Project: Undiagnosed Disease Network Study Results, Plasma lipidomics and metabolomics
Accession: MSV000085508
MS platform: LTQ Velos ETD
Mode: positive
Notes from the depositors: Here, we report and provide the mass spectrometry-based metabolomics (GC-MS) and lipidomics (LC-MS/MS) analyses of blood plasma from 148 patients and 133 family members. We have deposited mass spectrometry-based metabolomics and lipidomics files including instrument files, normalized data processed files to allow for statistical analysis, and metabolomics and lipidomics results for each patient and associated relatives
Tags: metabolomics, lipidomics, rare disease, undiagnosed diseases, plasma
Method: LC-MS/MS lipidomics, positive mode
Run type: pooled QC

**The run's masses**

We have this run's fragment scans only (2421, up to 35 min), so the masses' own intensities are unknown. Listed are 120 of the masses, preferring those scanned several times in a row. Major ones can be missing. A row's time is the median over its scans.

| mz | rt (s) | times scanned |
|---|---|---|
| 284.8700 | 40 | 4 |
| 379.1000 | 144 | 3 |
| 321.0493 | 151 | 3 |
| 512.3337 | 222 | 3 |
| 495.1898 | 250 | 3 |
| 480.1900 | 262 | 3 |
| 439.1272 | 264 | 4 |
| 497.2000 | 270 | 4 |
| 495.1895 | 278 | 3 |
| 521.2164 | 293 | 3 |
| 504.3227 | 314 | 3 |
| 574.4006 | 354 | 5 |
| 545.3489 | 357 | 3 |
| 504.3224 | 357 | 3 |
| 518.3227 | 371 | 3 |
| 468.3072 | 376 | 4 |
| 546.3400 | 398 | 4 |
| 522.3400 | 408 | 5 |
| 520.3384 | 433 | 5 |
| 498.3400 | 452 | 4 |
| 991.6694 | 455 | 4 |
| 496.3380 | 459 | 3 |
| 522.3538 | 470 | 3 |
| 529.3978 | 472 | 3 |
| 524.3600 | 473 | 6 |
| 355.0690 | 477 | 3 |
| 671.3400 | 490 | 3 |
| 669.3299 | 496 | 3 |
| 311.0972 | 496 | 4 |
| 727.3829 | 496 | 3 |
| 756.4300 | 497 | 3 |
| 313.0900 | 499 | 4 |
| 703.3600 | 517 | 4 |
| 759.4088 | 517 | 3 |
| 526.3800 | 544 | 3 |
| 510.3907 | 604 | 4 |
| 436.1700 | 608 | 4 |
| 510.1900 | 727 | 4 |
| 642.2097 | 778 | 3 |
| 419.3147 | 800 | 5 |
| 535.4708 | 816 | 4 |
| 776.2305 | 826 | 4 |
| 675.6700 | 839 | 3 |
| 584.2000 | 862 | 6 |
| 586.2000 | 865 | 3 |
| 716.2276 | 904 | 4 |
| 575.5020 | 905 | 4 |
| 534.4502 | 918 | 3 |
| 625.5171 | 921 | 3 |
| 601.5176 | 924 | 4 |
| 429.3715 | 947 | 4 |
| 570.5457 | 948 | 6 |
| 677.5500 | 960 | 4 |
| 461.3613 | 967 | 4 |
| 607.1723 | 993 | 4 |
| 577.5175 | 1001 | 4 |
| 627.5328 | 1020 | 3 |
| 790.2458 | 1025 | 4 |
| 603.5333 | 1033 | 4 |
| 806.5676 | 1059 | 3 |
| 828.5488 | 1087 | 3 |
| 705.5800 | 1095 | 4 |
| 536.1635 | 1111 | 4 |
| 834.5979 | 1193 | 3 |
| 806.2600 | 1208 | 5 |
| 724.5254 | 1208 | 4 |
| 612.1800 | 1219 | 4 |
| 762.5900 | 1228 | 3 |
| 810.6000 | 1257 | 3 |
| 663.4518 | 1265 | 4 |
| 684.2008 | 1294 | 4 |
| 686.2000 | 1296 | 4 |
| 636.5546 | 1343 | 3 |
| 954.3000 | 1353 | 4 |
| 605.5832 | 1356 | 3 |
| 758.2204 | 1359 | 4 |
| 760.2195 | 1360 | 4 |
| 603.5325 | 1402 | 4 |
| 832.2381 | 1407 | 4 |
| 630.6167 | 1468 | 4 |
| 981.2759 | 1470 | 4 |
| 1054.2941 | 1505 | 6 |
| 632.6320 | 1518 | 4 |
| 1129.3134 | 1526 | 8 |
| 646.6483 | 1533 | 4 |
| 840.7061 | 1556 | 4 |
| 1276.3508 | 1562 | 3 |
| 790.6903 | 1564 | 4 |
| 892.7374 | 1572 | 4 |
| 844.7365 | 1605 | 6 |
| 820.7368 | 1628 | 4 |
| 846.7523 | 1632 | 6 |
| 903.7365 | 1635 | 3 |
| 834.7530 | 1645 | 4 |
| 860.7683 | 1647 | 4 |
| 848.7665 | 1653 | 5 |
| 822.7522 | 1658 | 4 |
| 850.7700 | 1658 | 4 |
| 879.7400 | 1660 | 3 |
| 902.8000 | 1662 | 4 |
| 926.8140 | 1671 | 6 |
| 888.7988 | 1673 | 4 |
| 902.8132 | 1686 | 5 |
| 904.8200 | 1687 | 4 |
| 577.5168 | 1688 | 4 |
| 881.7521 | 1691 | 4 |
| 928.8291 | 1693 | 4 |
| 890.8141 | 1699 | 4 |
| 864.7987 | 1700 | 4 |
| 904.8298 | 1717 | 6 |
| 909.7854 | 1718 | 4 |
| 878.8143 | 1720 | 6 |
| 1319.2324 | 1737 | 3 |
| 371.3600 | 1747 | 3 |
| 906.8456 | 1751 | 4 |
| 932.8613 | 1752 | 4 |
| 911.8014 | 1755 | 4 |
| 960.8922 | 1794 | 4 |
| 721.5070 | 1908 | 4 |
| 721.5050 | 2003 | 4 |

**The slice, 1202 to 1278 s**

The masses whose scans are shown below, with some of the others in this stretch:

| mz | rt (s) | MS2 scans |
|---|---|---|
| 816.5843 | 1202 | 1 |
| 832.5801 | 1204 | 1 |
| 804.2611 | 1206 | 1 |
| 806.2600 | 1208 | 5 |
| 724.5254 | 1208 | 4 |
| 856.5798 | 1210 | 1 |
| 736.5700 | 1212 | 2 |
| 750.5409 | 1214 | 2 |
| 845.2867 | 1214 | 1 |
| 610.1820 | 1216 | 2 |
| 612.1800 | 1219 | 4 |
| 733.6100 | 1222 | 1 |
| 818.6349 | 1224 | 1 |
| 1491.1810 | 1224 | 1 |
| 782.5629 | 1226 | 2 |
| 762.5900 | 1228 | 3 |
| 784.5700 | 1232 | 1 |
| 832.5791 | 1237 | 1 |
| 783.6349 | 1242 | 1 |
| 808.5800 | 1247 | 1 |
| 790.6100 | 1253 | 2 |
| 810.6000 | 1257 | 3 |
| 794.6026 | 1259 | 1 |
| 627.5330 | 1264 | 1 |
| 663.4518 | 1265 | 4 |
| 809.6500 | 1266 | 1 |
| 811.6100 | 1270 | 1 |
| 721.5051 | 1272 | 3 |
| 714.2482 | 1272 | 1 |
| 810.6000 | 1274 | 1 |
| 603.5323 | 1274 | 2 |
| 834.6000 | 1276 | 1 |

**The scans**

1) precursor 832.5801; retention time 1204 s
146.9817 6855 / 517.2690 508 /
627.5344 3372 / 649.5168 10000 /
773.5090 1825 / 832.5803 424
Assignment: Tentatively the lipid PC 38:4 (C46H84NO8P, [M+Na]+). (p = 0.50).
Assigned peaks:
146.9817: C2H5NaO4P+
517.2690: C27H43NaO6P+
627.5344: C41H71O4+
773.5090: C43H75NaO8P+ (loss of C3H9N)
832.5803: C46H84NNaO8P+ (precursor)

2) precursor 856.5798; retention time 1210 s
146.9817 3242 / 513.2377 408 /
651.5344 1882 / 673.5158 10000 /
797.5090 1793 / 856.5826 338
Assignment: Tentatively the lipid PC 40:6 (C48H84NO8P, [M+Na]+). (p = 0.61).
Assigned peaks:
146.9817: C2H5NaO4P+
513.2377: C27H39NaO6P+
651.5344: C43H71O4+
797.5090: C45H75NaO8P+ (loss of C3H9N)
856.5826: C48H84NNaO8P+ (precursor)

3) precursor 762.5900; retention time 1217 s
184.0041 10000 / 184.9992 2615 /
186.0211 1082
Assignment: Best ion formula, uncertain: C42H83NO8P+. What was isolated is the M+2 isotope of that ion.

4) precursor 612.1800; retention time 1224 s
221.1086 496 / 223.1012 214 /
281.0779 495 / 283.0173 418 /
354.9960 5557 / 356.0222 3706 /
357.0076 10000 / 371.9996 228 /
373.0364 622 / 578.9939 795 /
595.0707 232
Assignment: Likely siloxane background ion. This scan alone may not settle the call. (p = 0.93)

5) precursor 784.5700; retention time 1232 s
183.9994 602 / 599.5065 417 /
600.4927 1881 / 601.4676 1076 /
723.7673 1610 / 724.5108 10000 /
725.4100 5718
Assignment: Best ion formula, uncertain: C42H82NNaO8P+. What was isolated is the M+2 isotope of that ion.

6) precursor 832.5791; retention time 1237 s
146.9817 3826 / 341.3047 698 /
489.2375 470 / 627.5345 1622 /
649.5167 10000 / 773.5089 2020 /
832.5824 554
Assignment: Tentatively the lipid PC 38:4 (C46H84NO8P, [M+Na]+). (p = 0.50).
Assigned peaks:
146.9817: C2H5NaO4P+
341.3047: C21H41O3+
489.2375: C25H39NaO6P+
627.5345: C41H71O4+
773.5089: C43H75NaO8P+ (loss of C3H9N)
832.5824: C46H84NNaO8P+ (precursor)

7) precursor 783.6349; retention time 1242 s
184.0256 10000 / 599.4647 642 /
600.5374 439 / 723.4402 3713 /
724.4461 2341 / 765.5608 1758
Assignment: Best ion formula, uncertain: C45H88N2O6P+. This scan alone may not settle the call.

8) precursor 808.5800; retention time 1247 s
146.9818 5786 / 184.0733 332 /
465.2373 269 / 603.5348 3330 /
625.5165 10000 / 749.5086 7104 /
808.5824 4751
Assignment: Best ion formula, uncertain: C44H84NNaO8P+. (p = 0.64). Likely class: Glycerophospholipids.
Assigned peaks:
146.9818: C2H5NaO4P+
603.5348: C39H71O4+
749.5086: C41H75NaO8P+ (loss of C3H9N)
808.5824: C44H84NNaO8P+ (precursor)

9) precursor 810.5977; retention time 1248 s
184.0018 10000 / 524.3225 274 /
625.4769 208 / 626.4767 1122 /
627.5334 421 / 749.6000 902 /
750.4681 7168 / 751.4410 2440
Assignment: Tentatively the lipid PC 38:4 (C46H84NO8P, [M+H]+). (p = 0.59).
Assigned peaks:
626.4767: C32H69NO8P+ (loss of C14H16)
627.5334: C41H71O4+ (loss of C5H14NO4P)

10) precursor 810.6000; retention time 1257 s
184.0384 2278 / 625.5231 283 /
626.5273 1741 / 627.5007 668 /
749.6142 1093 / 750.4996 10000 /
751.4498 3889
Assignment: Best ion formula, uncertain: C46H85NO8P+. This scan alone may not settle the call. Some main peaks are unassigned, so the spectrum may be mixed.

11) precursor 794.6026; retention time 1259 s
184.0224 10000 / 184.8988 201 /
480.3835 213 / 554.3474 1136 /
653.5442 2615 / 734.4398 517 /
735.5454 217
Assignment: Best ion formula, uncertain: C46H85NO7P+. This scan alone may not settle the call.

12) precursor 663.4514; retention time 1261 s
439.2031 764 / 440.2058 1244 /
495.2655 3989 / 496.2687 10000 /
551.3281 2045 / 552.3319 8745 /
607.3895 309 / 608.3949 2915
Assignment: Likely Tris(2,4-di-tert-butylphenyl)phosphate, CC(C)(C)c1ccc(OP(=O)(Oc2ccc(C(C)(C)C)cc2C(C)(C)C)Oc2ccc(C(C)(C)C)cc2C(C)(C)C)c(C(C)(C)C)c1 (C42H63O4P, [M+H]+).

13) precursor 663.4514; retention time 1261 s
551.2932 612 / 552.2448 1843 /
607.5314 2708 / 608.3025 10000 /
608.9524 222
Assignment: The ion is C42H64O4P+. This scan alone may not settle the call. Some main peaks are unassigned, so the spectrum may be mixed.

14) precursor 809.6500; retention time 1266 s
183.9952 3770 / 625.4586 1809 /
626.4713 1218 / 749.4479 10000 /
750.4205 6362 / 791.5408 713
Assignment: Best ion formula, uncertain: C47H90N2O6P+. This scan alone may not settle the call. Some main peaks are unassigned, so the spectrum may be mixed.

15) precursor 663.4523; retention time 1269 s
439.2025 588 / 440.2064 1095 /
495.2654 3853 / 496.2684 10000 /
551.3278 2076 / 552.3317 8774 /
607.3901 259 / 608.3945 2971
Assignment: Likely Tris(2,4-di-tert-butylphenyl)phosphate, CC(C)(C)c1ccc(OP(=O)(Oc2ccc(C(C)(C)C)cc2C(C)(C)C)Oc2ccc(C(C)(C)C)cc2C(C)(C)C)c(C(C)(C)C)c1 (C42H63O4P, [M+H]+).

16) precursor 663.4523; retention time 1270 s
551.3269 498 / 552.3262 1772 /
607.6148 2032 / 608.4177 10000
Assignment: The ion is C42H64O4P+. This scan alone may not settle the call.

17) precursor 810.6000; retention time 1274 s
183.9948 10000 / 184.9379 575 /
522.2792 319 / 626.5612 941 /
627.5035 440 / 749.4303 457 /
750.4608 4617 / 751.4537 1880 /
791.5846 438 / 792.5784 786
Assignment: Likely the lipid PC 38:4 (C46H84NO8P, [M+H]+). (p = 0.74).
Assigned peaks:
626.5612: C38H77NO3P+ (loss of C8H8O5)

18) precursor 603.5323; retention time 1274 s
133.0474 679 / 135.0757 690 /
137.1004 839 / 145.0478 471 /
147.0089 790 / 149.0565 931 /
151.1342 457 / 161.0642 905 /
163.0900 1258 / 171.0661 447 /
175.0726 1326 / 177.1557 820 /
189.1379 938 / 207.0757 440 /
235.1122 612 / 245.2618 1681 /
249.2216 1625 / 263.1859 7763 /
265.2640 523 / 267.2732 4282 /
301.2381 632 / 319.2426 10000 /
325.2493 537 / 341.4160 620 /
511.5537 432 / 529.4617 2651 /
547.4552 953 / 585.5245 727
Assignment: Best ion formula, uncertain: C39H71O4+. This scan alone may not settle the call.

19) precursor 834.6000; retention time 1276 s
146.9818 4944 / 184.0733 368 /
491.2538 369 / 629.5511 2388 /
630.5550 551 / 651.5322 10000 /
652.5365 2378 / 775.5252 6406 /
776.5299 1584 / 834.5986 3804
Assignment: Best ion formula, uncertain: C46H86NNaO8P+. (p = 0.59). Likely class: Glycerophospholipids.
Assigned peaks:
146.9818: C2H5NaO4P+
629.5511: C41H73O4+
775.5252: C43H77NaO8P+ (loss of C3H9N)
834.5986: C46H86NNaO8P+ (precursor)

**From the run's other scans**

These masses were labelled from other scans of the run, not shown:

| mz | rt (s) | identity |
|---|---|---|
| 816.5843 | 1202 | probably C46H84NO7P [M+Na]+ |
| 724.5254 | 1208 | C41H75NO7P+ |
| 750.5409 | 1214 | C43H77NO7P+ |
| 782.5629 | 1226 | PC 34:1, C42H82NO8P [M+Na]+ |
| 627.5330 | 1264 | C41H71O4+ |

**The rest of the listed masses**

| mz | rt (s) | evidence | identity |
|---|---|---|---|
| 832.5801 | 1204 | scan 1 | tentatively PC 38:4, C46H84NO8P [M+Na]+ |
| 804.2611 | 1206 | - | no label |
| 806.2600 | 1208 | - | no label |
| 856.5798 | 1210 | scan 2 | tentatively PC 40:6, C48H84NO8P [M+Na]+ |
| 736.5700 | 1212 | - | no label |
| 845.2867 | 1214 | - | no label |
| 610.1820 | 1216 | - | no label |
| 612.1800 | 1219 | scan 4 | probably a siloxane background ion |
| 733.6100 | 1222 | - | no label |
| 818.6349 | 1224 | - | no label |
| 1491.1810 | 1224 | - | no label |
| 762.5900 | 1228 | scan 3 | perhaps an isotope peak of C42H83NO8P+ |
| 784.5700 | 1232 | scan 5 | perhaps an isotope peak of C42H82NNaO8P+ |
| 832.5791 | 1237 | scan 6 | tentatively PC 38:4, C46H84NO8P [M+Na]+ |
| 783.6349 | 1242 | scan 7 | tentatively C45H88N2O6P+ |
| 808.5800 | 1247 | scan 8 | tentatively C44H84NNaO8P+ |
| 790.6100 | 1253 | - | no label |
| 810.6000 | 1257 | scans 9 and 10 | tentatively PC 38:4, C46H84NO8P [M+H]+ |
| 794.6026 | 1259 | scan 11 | tentatively C46H85NO7P+ |
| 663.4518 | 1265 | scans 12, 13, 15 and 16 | likely Tris(2,4-di-tert-butylphenyl)phosphate, C42H63O4P [M+H]+, usually a lab contaminant |
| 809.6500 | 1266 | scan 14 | tentatively C47H90N2O6P+ (the spectrum may be mixed) |
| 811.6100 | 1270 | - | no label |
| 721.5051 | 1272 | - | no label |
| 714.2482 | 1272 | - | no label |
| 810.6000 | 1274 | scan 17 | likely PC 38:4, C46H84NO8P [M+H]+ |
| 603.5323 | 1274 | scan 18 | tentatively C39H71O4+ |
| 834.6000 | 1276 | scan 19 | tentatively C46H86NNaO8P+ |